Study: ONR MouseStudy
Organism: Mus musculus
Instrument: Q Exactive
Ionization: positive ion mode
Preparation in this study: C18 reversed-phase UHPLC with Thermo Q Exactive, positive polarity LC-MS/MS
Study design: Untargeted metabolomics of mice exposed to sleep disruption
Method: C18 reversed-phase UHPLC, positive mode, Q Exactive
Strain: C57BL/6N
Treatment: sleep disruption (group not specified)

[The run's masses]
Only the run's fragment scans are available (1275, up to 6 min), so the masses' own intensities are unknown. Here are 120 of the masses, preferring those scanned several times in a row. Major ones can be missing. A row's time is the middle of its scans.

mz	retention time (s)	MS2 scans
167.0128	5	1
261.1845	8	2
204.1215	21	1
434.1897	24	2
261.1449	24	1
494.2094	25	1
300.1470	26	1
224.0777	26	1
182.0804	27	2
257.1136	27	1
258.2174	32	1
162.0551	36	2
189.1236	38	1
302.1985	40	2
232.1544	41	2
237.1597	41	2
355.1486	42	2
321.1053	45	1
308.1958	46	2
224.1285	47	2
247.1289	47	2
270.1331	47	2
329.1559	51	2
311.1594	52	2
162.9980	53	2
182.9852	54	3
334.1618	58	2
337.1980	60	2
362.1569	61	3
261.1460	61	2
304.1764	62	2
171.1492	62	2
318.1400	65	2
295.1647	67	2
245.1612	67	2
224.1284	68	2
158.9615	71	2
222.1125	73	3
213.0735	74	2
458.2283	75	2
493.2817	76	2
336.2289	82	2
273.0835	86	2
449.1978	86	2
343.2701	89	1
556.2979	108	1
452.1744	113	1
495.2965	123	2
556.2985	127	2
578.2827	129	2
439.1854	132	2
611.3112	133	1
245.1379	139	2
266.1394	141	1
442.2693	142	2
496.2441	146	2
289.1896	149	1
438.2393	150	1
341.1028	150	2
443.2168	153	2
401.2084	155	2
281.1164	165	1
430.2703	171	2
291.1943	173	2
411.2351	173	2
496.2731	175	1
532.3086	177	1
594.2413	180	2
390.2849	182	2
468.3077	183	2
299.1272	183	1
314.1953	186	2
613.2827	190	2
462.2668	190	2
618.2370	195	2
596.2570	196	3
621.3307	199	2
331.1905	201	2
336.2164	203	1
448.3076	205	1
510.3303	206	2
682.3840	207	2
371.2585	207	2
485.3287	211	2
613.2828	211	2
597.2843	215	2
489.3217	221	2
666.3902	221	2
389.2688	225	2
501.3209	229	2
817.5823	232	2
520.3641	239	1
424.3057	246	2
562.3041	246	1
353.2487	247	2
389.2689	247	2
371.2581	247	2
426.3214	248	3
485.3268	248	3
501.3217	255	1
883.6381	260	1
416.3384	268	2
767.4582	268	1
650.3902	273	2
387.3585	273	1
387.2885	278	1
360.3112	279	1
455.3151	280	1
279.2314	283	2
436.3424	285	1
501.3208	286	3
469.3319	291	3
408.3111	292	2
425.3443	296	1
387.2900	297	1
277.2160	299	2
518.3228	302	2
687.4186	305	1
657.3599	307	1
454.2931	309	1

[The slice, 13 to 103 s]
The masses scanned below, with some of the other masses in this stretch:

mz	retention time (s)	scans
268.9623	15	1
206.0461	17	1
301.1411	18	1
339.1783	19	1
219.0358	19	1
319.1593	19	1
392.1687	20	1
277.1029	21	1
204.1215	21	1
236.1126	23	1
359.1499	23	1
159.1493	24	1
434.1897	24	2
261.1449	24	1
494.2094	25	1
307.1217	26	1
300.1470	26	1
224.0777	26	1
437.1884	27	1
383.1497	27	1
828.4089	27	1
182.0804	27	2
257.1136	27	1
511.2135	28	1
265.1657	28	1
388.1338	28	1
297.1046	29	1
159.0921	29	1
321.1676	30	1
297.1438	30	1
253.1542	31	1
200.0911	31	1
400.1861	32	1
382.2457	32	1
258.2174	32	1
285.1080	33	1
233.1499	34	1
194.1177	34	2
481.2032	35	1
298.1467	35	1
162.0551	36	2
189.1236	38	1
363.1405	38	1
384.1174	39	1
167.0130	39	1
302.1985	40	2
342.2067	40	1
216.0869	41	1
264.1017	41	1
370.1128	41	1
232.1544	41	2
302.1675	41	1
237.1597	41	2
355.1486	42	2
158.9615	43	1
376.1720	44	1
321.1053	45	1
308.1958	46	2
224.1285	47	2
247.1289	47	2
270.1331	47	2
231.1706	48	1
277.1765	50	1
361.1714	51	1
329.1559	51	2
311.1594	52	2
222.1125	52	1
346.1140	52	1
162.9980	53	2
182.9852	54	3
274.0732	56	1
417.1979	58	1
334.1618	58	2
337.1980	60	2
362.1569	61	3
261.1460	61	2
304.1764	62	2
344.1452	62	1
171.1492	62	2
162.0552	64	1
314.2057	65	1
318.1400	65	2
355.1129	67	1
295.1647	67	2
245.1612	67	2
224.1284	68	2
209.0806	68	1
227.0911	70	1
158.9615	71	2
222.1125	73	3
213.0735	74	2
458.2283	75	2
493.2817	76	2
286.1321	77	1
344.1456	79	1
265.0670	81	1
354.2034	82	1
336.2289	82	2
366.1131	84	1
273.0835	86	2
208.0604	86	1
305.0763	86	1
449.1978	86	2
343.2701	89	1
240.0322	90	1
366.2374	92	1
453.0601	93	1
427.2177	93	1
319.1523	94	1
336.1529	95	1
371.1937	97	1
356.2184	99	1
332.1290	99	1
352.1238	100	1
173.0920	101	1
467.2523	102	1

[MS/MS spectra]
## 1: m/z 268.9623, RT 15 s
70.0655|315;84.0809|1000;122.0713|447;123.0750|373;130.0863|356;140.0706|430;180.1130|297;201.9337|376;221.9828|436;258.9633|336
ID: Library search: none. Formula: undetermined.

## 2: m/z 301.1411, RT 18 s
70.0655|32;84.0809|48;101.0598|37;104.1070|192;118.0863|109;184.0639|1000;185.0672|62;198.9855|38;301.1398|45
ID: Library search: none. Formula: undetermined. Low-mass fragments fit 118.0863 C5H12NO2+, 104.1070 C5H14NO+. Often a marker: 104.1070 (choline); isomers are possible.

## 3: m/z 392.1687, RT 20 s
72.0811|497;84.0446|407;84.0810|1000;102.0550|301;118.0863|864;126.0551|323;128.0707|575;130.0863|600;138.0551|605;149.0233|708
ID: Ion C15H26N3O9+, likely [M+H]+ of C15H25N3O9; structure open. Likely class: Carboxylic acids and derivatives.
Peak assignments:
  72.0811 C4H10N+
  84.0446 C4H6NO+
  84.0810 C5H10N+
  102.0550 C4H8NO2+
  118.0863 C5H12NO2+
  126.0551 C6H8NO2+
  128.0707 C6H10NO2+
  130.0863 C6H12NO2+
  138.0551 C7H8NO2+
  149.0233 C8H5O3+

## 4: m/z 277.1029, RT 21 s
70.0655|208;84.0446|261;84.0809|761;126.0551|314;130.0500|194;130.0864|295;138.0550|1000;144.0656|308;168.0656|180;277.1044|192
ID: Ion C10H17N2O7+, likely [M+H]+ of C10H16N2O7; structure open.
Peak assignments:
  70.0655 C4H8N+
  84.0446 C4H6NO+
  84.0809 C5H10N+
  126.0551 C6H8NO2+
  130.0500 C5H8NO3+
  130.0864 C6H12NO2+
  138.0550 C7H8NO2+
  144.0656 C6H10NO3+
  168.0656 C8H10NO3+
  277.1044 C10H17N2O7+ precursor
Structure candidates for C10H16N2O7 [M+H]+, most likely first:
  9% .gamma.-Glutamyl-L-glutamic Acid, NC(CCC(=O)NC(CCC(=O)O)C(=O)O)C(=O)O
  3% Glu-glu, NC(CCC(=O)O)C(=O)NC(CCC(=O)O)C(=O)O
  88% not listed

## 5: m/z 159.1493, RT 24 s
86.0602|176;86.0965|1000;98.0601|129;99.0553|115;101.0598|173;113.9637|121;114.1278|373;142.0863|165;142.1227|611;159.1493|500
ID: Level 2: C3:0 Cadaverine | C8H18N2O | [M+H]+ | CCC(=O)NCCCCCN.
Peak assignments:
  86.0602 C4H8NO+ (loss of C4H11N)
  86.0965 C5H12N+ (loss of C3H7NO)
  114.1278 C7H16N+ (loss of CH3NO)
  142.1227 C8H16NO+ (loss of NH3)
  159.1493 C8H19N2O+ precursor

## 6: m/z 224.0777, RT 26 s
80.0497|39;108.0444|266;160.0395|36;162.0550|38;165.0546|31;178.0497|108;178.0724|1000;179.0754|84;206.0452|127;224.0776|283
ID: Ion C8H10N5O3+, likely [M+H]+ of C8H9N5O3; structure open.
Peak assignments:
  108.0444 C6H6NO+
  178.0497 C7H6N4O2+•
  178.0724 C7H8N5O+ (loss of CH2O2)
  224.0776 C8H10N5O3+ precursor
Structure candidates for C8H9N5O3 [M+H]+, most likely first:
  43% 2-[(6-oxo-1,7-dihydropurin-2-yl)amino]propanoic acid, CC(Nc1nc2nc[nH]c2c(=O)[nH]1)C(=O)O
  24% N2-Carboxyethyl-guanine, O=C(O)CCNc1nc2nc[nH]c2c(=O)[nH]1
  33% not listed

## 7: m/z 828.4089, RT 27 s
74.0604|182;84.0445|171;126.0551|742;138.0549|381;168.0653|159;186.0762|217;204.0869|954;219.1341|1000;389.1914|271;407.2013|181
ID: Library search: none. Formula: undetermined. Low-mass fragments fit 84.0445 C4H6NO+, 74.0604 C3H8NO+. Often a marker: 84.0445 (glutamate or glutamine fragment); isomers are possible.

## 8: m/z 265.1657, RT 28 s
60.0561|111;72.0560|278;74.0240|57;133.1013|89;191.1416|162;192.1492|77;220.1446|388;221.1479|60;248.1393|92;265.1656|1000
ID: Composition C13H21N4O2+; not identified further.
Peak assignments:
  74.0240 C2H4NO2+
  191.1416 C11H17N3+•
  192.1492 C11H18N3+ (loss of C2H3NO2)
  220.1446 C12H18N3O+ (loss of CH3NO)
  248.1393 C13H18N3O2+ (loss of NH3)
  265.1656 C13H21N4O2+ precursor

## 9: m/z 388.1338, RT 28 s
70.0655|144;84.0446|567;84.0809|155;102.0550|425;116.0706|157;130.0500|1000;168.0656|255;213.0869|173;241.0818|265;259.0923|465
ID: Composition C15H22N3O9+; not identified further. Likely class: Carboxylic acids and derivatives.
Peak assignments:
  70.0655 C4H8N+
  84.0446 C4H6NO+
  84.0809 C5H10N+
  102.0550 C4H8NO2+
  116.0706 C5H10NO2+
  130.0500 C5H8NO3+
  168.0656 C8H10NO3+
  213.0869 C9H13N2O4+
  241.0818 C10H13N2O5+
  259.0923 C10H15N2O6+

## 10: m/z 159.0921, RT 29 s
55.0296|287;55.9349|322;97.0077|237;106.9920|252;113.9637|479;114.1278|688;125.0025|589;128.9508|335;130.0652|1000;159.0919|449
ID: Best ion formula, uncertain: C10H11N2+. Much of the strong signal is not assigned to this ion.

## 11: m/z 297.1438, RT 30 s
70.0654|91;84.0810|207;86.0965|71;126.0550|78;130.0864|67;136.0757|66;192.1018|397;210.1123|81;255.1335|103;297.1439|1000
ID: Best ion formula, uncertain: C14H21N2O5+.
Peak assignments:
  70.0654 C4H8N+
  84.0810 C5H10N+
  86.0965 C5H12N+
  126.0550 C6H8NO2+
  130.0864 C6H12NO2+
  136.0757 C8H10NO+
  192.1018 C11H14NO2+
  210.1123 C11H16NO3+ (loss of C3H5NO2)
  255.1335 C12H19N2O4+ (loss of C2H2O)
  297.1439 C14H21N2O5+ precursor

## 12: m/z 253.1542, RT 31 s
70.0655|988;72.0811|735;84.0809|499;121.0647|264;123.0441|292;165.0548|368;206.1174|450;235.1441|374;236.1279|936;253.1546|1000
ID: Composition C13H21N2O3+; not identified further.
Peak assignments:
  70.0655 C4H8N+
  72.0811 C4H10N+
  84.0809 C5H10N+
  121.0647 C8H9O+
  123.0441 C7H7O2+
  165.0548 C9H9O3+ (loss of C4H12N2)
  206.1174 C12H16NO2+ (loss of CH5NO)
  235.1441 C13H19N2O2+ (loss of H2O)
  236.1279 C13H18NO3+ (loss of NH3)
  253.1546 C13H21N2O3+ precursor

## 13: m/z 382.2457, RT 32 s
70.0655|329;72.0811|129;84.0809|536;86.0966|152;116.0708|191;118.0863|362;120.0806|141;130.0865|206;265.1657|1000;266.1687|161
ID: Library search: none. Formula: undetermined. Low-mass fragments fit 120.0806 C8H10N+, 118.0863 C5H12NO2+, 116.0708 C5H10NO2+, 86.0966 C5H12N+, 84.0809 C5H10N+, 72.0811 C4H10N+, 70.0655 C4H8N+. Often a marker: 86.0966 (leucine or isoleucine immonium), 84.0809 (lysine or pipecolate immonium), 70.0655 (proline immonium); isomers are possible.

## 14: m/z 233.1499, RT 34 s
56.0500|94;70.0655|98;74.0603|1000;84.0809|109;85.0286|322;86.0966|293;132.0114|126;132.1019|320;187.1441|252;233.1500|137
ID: Level 3: C10H20N2O4 | [M+H]+ | Threonylleucine or isomer | CC(C)CC(NC(=O)C(N)C(C)O)C(=O)O Ambiguous: Thr-Ile (CCC(C)C(NC(=O)C(N)C(C)O)C(=O)O) fits too. (Carboxylic acids and derivatives).
Peak assignments:
  56.0500 C3H6N+
  74.0603 C3H8NO+
  84.0809 C5H10N+
  86.0966 C5H12N+
  132.1019 C6H14NO2+
  187.1441 C9H19N2O2+ (loss of CH2O2)
  233.1500 C10H21N2O4+ precursor

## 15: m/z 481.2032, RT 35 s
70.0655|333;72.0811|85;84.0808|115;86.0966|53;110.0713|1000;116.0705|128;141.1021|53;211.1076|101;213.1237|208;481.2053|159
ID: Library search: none. Formula: undetermined. Low-mass fragments fit 116.0705 C5H10NO2+, 86.0966 C5H12N+, 84.0808 C5H10N+, 72.0811 C4H10N+, 70.0655 C4H8N+. Often a marker: 70.0655 (proline immonium); isomers are possible.

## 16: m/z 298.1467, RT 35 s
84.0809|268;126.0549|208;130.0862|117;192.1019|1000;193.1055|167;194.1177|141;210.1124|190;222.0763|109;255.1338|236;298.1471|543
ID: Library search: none. Formula candidates: C15H24NO3S+, score 0.38. Low-mass fragments fit 84.0809 C5H10N+. Often a marker: 84.0809 (lysine or pipecolate immonium); isomers are possible.

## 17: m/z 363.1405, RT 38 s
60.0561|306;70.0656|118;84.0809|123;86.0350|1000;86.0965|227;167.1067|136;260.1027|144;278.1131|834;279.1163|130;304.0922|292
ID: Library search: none. Formula: undetermined. Low-mass fragments fit 86.0965 C5H12N+, 84.0809 C5H10N+, 70.0656 C4H8N+. Often a marker: 86.0965 (leucine or isoleucine immonium); isomers are possible.

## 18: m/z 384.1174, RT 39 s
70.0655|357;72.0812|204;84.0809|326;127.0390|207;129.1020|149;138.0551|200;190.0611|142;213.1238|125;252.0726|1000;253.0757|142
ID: [M+H]+ of C14H17N5O8; best candidate, uncertain: S-N6-succinyladenosine, O=C(O)CC(Nc1ncnc2c1ncn2C1OC(CO)C(O)C1O)C(=O)O. This scan alone may not settle the call.
Peak assignments:
  70.0655 C4H8N+
  72.0812 C4H10N+
  84.0809 C5H10N+
  127.0390 C6H7O3+
  129.1020 C6H13N2O+
  138.0551 C7H8NO2+
  190.0611 C9H8N3O2+
  252.0726 C9H10N5O4+
Structure candidates for C14H17N5O8 [M+H]+, most likely first:
  68% S-N6-succinyladenosine, O=C(O)CC(Nc1ncnc2c1ncn2C1OC(CO)C(O)C1O)C(=O)O
  32% not listed

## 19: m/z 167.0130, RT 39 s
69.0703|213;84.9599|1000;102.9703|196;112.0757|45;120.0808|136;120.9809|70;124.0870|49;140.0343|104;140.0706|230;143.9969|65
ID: Probably not a sample metabolite as such: calcium adduct ion, CaC5H7N2O2+.

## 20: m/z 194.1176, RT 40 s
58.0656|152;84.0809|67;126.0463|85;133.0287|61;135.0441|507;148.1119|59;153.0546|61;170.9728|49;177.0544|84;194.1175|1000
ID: Ion C11H16NO2+, likely [M+H]+ of C11H15NO2; structure open.
Peak assignments:
  58.0656 C3H8N+
  84.0809 C5H10N+
  126.0463 C10H6+•
  135.0441 C8H7O2+ (loss of C3H9N)
  148.1119 C10H14N+ (loss of CH2O2)
  194.1175 C11H16NO2+ precursor

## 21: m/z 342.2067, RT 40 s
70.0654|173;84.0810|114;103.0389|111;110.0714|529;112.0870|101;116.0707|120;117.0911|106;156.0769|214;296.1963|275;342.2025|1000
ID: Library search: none. Formula: undetermined. Low-mass fragments fit 116.0707 C5H10NO2+, 103.0389 C4H7O3+, 84.0810 C5H10N+, 70.0654 C4H8N+. Often a marker: 84.0810 (lysine or pipecolate immonium), 70.0654 (proline immonium); isomers are possible.

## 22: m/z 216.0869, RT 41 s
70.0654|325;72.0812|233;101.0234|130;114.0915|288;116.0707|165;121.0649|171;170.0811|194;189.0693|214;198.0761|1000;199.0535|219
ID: [M+H]+ of C9H13NO5; best candidate, uncertain: Succinyl-L-proline, O=C(O)CCC(=O)N1CCCC1C(=O)O. Likely class: Carboxylic acids and derivatives.
Peak assignments:
  70.0654 C4H8N+
  72.0812 C4H10N+
  101.0234 C4H5O3+
  114.0915 C6H12NO+
  116.0707 C5H10NO2+
  121.0649 C8H9O+ (loss of CH5NO4)
  170.0811 C8H12NO3+ (loss of CH2O2)
  198.0761 C9H12NO4+ (loss of H2O)
Structure candidates for C9H13NO5 [M+H]+, most likely first:
  59% Succinyl-L-proline, O=C(O)CCC(=O)N1CCCC1C(=O)O
  41% not listed

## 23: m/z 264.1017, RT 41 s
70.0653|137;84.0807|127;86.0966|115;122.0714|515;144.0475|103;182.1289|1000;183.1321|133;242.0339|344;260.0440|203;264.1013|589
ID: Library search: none. Formula: undetermined. Low-mass fragments fit 86.0966 C5H12N+, 84.0807 C5H10N+, 70.0653 C4H8N+.

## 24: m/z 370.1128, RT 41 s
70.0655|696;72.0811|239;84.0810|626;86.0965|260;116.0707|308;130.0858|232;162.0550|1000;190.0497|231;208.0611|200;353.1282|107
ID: Ion C16H20NO9+, likely [M+H]+ of C16H19NO9; structure open.
Peak assignments:
  70.0655 C4H8N+
  72.0811 C4H10N+
  84.0810 C5H10N+
  86.0965 C5H12N+
  116.0707 C5H10NO2+
  130.0858 C6H12NO2+
  162.0550 C9H8NO2+
  190.0497 C10H8NO3+
  208.0611 C10H10NO4+
Structure candidates for C16H19NO9 [M+H]+, most likely first:
  10% 7-hydroxy-2-oxindole-3-acetic acid beta-glucoside, O=C(O)CC1C(=O)Nc2c(OC3OC(CO)C(O)C(O)C3O)cccc21
  90% not listed

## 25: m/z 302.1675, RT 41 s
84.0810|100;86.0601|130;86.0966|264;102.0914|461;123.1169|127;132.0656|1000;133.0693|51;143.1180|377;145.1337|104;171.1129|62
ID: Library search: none. Formula: undetermined. Low-mass fragments fit 132.0656 C5H10NO3+, 123.1169 C9H15+, 86.0966 C5H12N+, 86.0601 C4H8NO+, 84.0810 C5H10N+. Often a marker: 86.0966 (leucine or isoleucine immonium); isomers are possible.

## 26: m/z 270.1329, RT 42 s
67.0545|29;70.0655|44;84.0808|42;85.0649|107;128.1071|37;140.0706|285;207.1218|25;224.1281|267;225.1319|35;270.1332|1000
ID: Ion C13H20NO5+, likely [M+H]+ of C13H19NO5; structure open.
Peak assignments:
  67.0545 C5H7+
  70.0655 C4H8N+
  84.0808 C5H10N+
  85.0649 C5H9O+
  128.1071 C7H14NO+
  140.0706 C7H10NO2+
  224.1281 C12H18NO3+ (loss of CH2O2)
  270.1332 C13H20NO5+ precursor

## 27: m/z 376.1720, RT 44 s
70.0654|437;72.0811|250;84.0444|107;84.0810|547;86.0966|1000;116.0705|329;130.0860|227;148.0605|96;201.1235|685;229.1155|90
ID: Ion C15H26N3O8+, likely [M+H]+ of C15H25N3O8; structure open.
Peak assignments:
  70.0654 C4H8N+
  72.0811 C4H10N+
  84.0444 C4H6NO+
  84.0810 C5H10N+
  86.0966 C5H12N+
  116.0705 C5H10NO2+
  130.0860 C6H12NO2+
  148.0605 C5H10NO4+
  201.1235 C9H17N2O3+
Structure candidates for C15H25N3O8 [M+H]+, most likely first:
  7% Asp-Ile-Glu, CCC(C)C(NC(=O)C(N)CC(=O)O)C(=O)NC(CCC(=O)O)C(=O)O
  5% Asp-Leu-Glu, CC(C)CC(NC(=O)C(N)CC(=O)O)C(=O)NC(CCC(=O)O)C(=O)O
  88% not listed

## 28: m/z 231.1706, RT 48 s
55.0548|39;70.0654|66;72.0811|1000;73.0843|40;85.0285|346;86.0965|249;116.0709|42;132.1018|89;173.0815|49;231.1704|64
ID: [M+H]+ of C11H22N2O3. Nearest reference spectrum ValylIsoleucine, CCC(C)C(NC(=O)C(N)C(C)C)C(=O)O; the fit is partial, so an isomer is as likely. (Organic acids and derivatives > Carboxylic acids and derivatives).
Peak assignments:
  55.0548 C4H7+
  70.0654 C4H8N+
  72.0811 C4H10N+
  86.0965 C5H12N+
  116.0709 C5H10NO2+
  132.1018 C6H14NO2+ (loss of C5H9NO)
  231.1704 C11H23N2O3+ precursor

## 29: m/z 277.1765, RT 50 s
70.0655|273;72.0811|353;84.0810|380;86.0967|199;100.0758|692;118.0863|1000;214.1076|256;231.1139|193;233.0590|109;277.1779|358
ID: Ion C12H25N2O5+, likely [M+H]+ of C12H24N2O5; structure open. Likely class: Carboxylic acids and derivatives.
Peak assignments:
  70.0655 C4H8N+
  72.0811 C4H10N+
  84.0810 C5H10N+
  86.0967 C5H12N+
  100.0758 C5H10NO+
  118.0863 C5H12NO2+
  214.1076 C10H16NO4+
  277.1779 C12H25N2O5+ precursor

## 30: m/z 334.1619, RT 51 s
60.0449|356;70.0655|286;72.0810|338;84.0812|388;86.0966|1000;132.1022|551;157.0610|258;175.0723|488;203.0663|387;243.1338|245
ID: Ion C13H24N3O7+, likely [M+H]+ of C13H23N3O7; structure open. Likely class: Polypeptides.
Peak assignments:
  60.0449 C2H6NO+
  70.0655 C4H8N+
  72.0810 C4H10N+
  84.0812 C5H10N+
  86.0966 C5H12N+
  132.1022 C6H14NO2+
  157.0610 C6H9N2O3+
  175.0723 C6H11N2O4+
  203.0663 C7H11N2O5+
  243.1338 C11H19N2O4+ (loss of C2H5NO3)

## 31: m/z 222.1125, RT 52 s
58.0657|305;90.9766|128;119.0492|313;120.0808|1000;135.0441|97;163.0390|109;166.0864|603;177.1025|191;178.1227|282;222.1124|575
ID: C12H15NO3, [M+H]+, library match (level 2). SMILES CCC(=O)NC(Cc1ccccc1)C(=O)O.
Peak assignments:
  58.0657 C3H8N+
  119.0492 C8H7O+
  120.0808 C8H10N+ phenylalanine immonium
  135.0441 C8H7O2+ (loss of C4H9NO)
  163.0390 C9H7O3+ (loss of C3H9N)
  166.0864 C9H12NO2+ (loss of C3H4O)
  178.1227 C11H16NO+ (loss of CO2)
  222.1124 C12H16NO3+ precursor

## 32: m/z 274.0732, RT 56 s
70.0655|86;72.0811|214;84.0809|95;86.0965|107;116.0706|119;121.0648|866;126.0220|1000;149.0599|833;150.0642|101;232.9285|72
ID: Ion C11H16NO5S+, likely [M+H]+ of C11H15NO5S; structure open. Likely class: Fatty Acyls.
Peak assignments:
  70.0655 C4H8N+
  72.0811 C4H10N+
  84.0809 C5H10N+
  86.0965 C5H12N+
  116.0706 C5H10NO2+
  121.0648 C8H9O+
  126.0220 C2H8NO3S+
  149.0599 C9H9O2+
Structure candidates for C11H15NO5S [M+H]+, most likely first:
  19% O=C(CCc1cccc(O)c1)NCCS(=O)(=O)O (in silico)
  81% not listed

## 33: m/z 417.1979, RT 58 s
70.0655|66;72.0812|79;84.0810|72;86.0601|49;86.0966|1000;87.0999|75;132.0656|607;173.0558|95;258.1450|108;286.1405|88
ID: Ion C17H29N4O8+, likely [M+H]+ of C17H28N4O8; structure open. Likely class: Carboxylic acids and derivatives.
Peak assignments:
  70.0655 C4H8N+
  72.0812 C4H10N+
  84.0810 C5H10N+
  86.0601 C4H8NO+
  86.0966 C5H12N+
  132.0656 C5H10NO3+
  173.0558 C6H9N2O4+
  258.1450 C11H20N3O4+
  286.1405 C12H20N3O5+
Structure candidates for C17H28N4O8 [M+H]+, most likely first:
  15% CCC(C)C(NC(=O)C(CC(=O)O)NC(=O)CN)C(=O)N1CC(O)CC1C(=O)O (in silico)
  4% CC(C)CC(NC(=O)C(CC(=O)O)NC(=O)CN)C(=O)N1CC(O)CC1C(=O)O (in silico)
  81% not listed

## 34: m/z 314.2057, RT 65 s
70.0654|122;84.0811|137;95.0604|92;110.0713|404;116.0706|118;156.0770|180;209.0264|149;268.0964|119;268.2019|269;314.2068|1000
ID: Composition C15H28N3O4+; not identified further.
Peak assignments:
  70.0654 C4H8N+
  84.0811 C5H10N+
  95.0604 C5H7N2+
  110.0713 C5H8N3+
  116.0706 C5H10NO2+
  156.0770 C6H10N3O2+
  268.2019 C14H26N3O2+ (loss of CH2O2)
  314.2068 C15H28N3O4+ precursor

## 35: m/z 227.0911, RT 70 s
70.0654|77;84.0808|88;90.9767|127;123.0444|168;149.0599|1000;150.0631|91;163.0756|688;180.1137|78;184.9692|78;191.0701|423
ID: Ion C11H15O5+, likely [M+H]+ of C11H14O5; structure open.
Peak assignments:
  123.0444 C7H7O2+
  149.0599 C9H9O2+ (loss of C2H6O3)
  163.0756 C10H11O2+ (loss of CH2O2 + H2O)
  191.0701 C11H11O3+ (loss of 2 H2O)
Structure candidates for C11H14O5 [M+H]+, most likely first:
  13% 4-Hydroxy-5-(3,5-dihydroxyphenyl)valeric acid, O=C(O)CCC(O)Cc1cc(O)cc(O)c1
  3% O=C(O)CC(O)CCc1cc(O)cc(O)c1 (in silico)
  84% not listed

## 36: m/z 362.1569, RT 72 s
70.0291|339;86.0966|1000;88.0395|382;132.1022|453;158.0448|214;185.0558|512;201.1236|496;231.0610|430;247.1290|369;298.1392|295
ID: Ion C14H24N3O8+, likely [M+H]+ of C14H23N3O8; structure open.
Peak assignments:
  70.0291 C3H4NO+
  86.0966 C5H12N+
  88.0395 C3H6NO2+
  132.1022 C6H14NO2+
  158.0448 C6H8NO4+
  185.0558 C7H9N2O4+
  201.1236 C9H17N2O3+
  231.0610 C8H11N2O6+
  247.1290 C10H19N2O5+
  298.1392 C13H20N3O5+ (loss of CH2O2 + H2O)
Structure candidates for C14H23N3O8 [M+H]+, most likely first:
  12% Asp-Asp-Ile, CCC(C)C(NC(=O)C(CC(=O)O)NC(=O)C(N)CC(=O)O)C(=O)O
  11% Asp-Asp-Leu, CC(C)CC(NC(=O)C(CC(=O)O)NC(=O)C(N)CC(=O)O)C(=O)O
  77% not listed

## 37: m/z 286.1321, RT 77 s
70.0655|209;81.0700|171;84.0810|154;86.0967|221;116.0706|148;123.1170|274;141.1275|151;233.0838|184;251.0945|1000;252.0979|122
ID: Best ion formula, uncertain: C10H24NO6S+.
Peak assignments:
  81.0700 C6H9+
  123.1170 C9H15+
  141.1275 C9H17O+
  233.0838 C10H17O4S+ (loss of 2 H2O + NH3)
  251.0945 C10H19O5S+ (loss of H2O + NH3)

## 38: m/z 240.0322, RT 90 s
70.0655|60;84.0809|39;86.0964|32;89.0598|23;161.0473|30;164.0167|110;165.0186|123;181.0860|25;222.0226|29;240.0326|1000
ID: Best ion formula, uncertain: C10H10NO4S+.
Peak assignments:
  161.0473 C9H7NO2+•
  164.0167 C8H6NOS+ (loss of C2H4O3)
  165.0186 C8H5O4+ (loss of C2H5NS)
  222.0226 C10H8NO3S+ (loss of H2O)
  240.0326 C10H10NO4S+ precursor

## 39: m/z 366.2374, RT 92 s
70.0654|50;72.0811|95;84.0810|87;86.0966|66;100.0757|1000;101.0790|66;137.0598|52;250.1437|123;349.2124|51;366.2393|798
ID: Ion C19H32N3O4+, likely [M+H]+ of C19H31N3O4; structure open. Likely class: Phenols.
Peak assignments:
  70.0654 C4H8N+
  72.0811 C4H10N+
  84.0810 C5H10N+
  86.0966 C5H12N+
  100.0757 C5H10NO+
  137.0598 C8H9O2+
  250.1437 C14H20NO3+
  349.2124 C19H29N2O4+ (loss of NH3)
  366.2393 C19H32N3O4+ precursor
Structure candidates for C19H31N3O4 [M+H]+, most likely first:
  19% COc1cc(CCC(=O)NCCCCNCCCNC(C)=O)ccc1O (in silico)
  81% not listed

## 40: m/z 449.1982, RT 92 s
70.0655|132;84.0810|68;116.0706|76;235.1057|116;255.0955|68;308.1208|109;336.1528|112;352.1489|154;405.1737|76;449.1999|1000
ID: Ion C19H30N4NaO7+, likely [M+Na]+ of C19H30N4O7; structure open.
Peak assignments:
  70.0655 C4H8N+
  84.0810 C5H10N+
  116.0706 C5H10NO2+
  235.1057 C10H16N2NaO3+
  308.1208 C12H19N3NaO5+
  336.1528 C14H23N3NaO5+
  405.1737 C17H26N4NaO6+ (loss of C2H4O)
  449.1999 C19H30N4NaO7+ precursor

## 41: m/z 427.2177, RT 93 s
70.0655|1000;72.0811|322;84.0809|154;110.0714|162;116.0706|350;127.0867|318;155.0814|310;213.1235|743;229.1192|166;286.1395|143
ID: Ion C19H31N4O7+, likely [M+H]+ of C19H30N4O7; structure open. Likely class: Polypeptides.
Peak assignments:
  70.0655 C4H8N+
  72.0811 C4H10N+
  84.0809 C5H10N+
  110.0714 C5H8N3+
  116.0706 C5H10NO2+
  127.0867 C6H11N2O+
  155.0814 C7H11N2O2+
  213.1235 C10H17N2O3+
  229.1192 C10H17N2O4+
  286.1395 C12H20N3O5+
Structure candidates for C19H30N4O7 [M+H]+, most likely first:
  20% CC(=O)NC(C)C(=O)NC(C(=O)N1CCCC1C(=O)N1CCCC1C(=O)O)C(C)O (in silico)
  80% not listed

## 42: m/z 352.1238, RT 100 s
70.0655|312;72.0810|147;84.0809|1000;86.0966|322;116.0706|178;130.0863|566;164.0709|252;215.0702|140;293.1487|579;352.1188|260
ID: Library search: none. Formula: undetermined. Low-mass fragments fit 116.0706 C5H10NO2+, 86.0966 C5H12N+, 84.0809 C5H10N+, 72.0810 C4H10N+, 70.0655 C4H8N+. Often a marker: 86.0966 (leucine or isoleucine immonium), 84.0809 (lysine or pipecolate immonium), 70.0655 (proline immonium); isomers are possible.

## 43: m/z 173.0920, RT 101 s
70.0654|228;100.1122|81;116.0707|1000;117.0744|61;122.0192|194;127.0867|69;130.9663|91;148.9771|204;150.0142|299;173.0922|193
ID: [M+H]+ of C7H12N2O3; a weak lead is Glycyl-L-proline, NCC(=O)N1CCCC1C(=O)O or something close to it. Likely class: Carboxylic acids and derivatives.
Peak assignments:
  70.0654 C4H8N+
  116.0707 C5H10NO2+ (loss of C2H3NO)
  127.0867 C6H11N2O+ (loss of CH2O2)
  173.0922 C7H13N2O3+ precursor

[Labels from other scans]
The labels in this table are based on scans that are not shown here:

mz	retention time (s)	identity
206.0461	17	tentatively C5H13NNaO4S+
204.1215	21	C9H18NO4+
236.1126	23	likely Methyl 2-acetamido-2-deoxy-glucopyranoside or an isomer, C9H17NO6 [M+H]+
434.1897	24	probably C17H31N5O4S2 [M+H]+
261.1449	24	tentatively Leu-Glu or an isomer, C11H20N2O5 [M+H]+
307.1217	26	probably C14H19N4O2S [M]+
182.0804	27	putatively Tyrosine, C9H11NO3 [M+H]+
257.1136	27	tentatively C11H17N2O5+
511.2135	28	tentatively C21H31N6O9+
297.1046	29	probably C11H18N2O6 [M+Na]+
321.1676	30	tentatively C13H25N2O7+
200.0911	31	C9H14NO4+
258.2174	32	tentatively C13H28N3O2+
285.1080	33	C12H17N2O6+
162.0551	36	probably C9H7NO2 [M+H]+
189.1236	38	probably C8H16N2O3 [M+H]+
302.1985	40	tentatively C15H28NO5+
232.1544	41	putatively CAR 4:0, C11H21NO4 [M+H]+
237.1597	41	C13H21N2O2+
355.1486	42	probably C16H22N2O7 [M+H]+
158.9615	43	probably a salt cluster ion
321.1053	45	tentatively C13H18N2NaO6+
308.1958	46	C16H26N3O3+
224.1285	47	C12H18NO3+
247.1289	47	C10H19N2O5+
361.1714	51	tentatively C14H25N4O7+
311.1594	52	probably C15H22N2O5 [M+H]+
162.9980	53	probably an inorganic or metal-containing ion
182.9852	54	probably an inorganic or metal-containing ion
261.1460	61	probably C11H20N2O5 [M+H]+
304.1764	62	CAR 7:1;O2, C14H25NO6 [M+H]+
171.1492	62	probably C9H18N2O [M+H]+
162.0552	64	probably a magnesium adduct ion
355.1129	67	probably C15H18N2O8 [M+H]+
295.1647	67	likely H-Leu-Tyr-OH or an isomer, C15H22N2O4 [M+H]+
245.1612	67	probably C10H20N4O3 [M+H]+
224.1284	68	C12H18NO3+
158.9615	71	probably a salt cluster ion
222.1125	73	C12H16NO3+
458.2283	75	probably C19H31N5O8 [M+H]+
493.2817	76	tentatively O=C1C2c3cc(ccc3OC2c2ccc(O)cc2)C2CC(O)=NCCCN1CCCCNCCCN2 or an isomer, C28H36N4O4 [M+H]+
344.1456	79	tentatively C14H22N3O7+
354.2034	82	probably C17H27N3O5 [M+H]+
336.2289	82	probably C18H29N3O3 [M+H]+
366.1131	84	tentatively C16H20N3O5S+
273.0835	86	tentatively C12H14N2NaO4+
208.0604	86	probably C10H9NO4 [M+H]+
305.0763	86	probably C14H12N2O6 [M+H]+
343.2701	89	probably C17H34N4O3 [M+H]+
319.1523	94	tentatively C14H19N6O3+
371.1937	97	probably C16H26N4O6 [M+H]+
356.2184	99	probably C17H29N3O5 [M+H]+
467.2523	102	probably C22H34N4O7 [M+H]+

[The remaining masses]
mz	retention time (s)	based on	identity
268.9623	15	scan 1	not assigned
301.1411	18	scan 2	not assigned
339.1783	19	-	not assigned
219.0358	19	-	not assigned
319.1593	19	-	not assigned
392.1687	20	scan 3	probably C15H25N3O9 [M+H]+
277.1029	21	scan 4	probably C10H16N2O7 [M+H]+
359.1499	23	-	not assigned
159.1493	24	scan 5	putatively C3:0 Cadaverine, C8H18N2O [M+H]+
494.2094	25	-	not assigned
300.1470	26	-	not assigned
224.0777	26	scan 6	probably C8H9N5O3 [M+H]+
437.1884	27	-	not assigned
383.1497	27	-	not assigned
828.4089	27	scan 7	not assigned
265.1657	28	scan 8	C13H21N4O2+
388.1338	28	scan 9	C15H22N3O9+
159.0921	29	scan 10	tentatively C10H11N2+ (the spectrum may be mixed)
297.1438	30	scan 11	tentatively C14H21N2O5+
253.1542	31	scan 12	C13H21N2O3+
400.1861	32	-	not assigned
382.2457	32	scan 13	not assigned
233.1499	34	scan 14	tentatively Threonylleucine or an isomer, C10H20N2O4 [M+H]+
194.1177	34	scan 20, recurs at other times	probably C11H15NO2 [M+H]+ (perhaps background, or a peak's tail)
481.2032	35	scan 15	not assigned
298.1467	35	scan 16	not assigned
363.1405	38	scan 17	not assigned
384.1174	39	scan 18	tentatively S-N6-succinyladenosine, C14H17N5O8 [M+H]+
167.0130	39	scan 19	probably a calcium adduct ion
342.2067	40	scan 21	not assigned
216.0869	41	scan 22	tentatively Succinyl-L-proline, C9H13NO5 [M+H]+
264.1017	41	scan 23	not assigned
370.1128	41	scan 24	probably C16H19NO9 [M+H]+
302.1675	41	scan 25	not assigned
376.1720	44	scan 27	probably C15H25N3O8 [M+H]+
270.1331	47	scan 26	probably C13H19NO5 [M+H]+
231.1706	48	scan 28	tentatively ValylIsoleucine or an isomer, C11H22N2O3 [M+H]+
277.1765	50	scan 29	probably C12H24N2O5 [M+H]+
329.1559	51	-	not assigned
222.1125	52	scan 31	putatively CCC(=O)NC(Cc1ccccc1)C(=O)O, C12H15NO3 [M+H]+
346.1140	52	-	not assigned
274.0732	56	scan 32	probably C11H15NO5S [M+H]+
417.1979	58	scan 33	probably C17H28N4O8 [M+H]+
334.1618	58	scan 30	probably C13H23N3O7 [M+H]+
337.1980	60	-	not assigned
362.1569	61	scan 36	probably C14H23N3O8 [M+H]+
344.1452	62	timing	probably [M+H-H2O]+ of the molecule that gives 362.1569 (C14H23N3O8)
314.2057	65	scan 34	C15H28N3O4+
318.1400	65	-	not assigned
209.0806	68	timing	probably [M+H-H2O]+ of the molecule that gives 227.0911 (C11H14O5)
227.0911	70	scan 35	probably C11H14O5 [M+H]+
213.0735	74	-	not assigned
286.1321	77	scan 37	tentatively C10H24NO6S+
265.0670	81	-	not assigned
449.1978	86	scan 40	probably C19H30N4O7 [M+Na]+
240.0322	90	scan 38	tentatively C10H10NO4S+
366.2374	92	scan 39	probably C19H31N3O4 [M+H]+
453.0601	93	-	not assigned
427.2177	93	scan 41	probably C19H30N4O7 [M+H]+
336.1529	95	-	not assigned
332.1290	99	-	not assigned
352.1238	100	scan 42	not assigned
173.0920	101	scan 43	tentatively Glycyl-L-proline or an isomer, C7H12N2O3 [M+H]+

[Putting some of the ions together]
- At 61 s, 2 masses probably come from one molecule, C14H23N3O8: 362.1569 [M+H]+ and 344.1452 [M+H-H2O]+.
- At 70 s, 2 masses probably come from one molecule, C11H14O5: 227.0911 [M+H]+ and 209.0806 [M+H-H2O]+.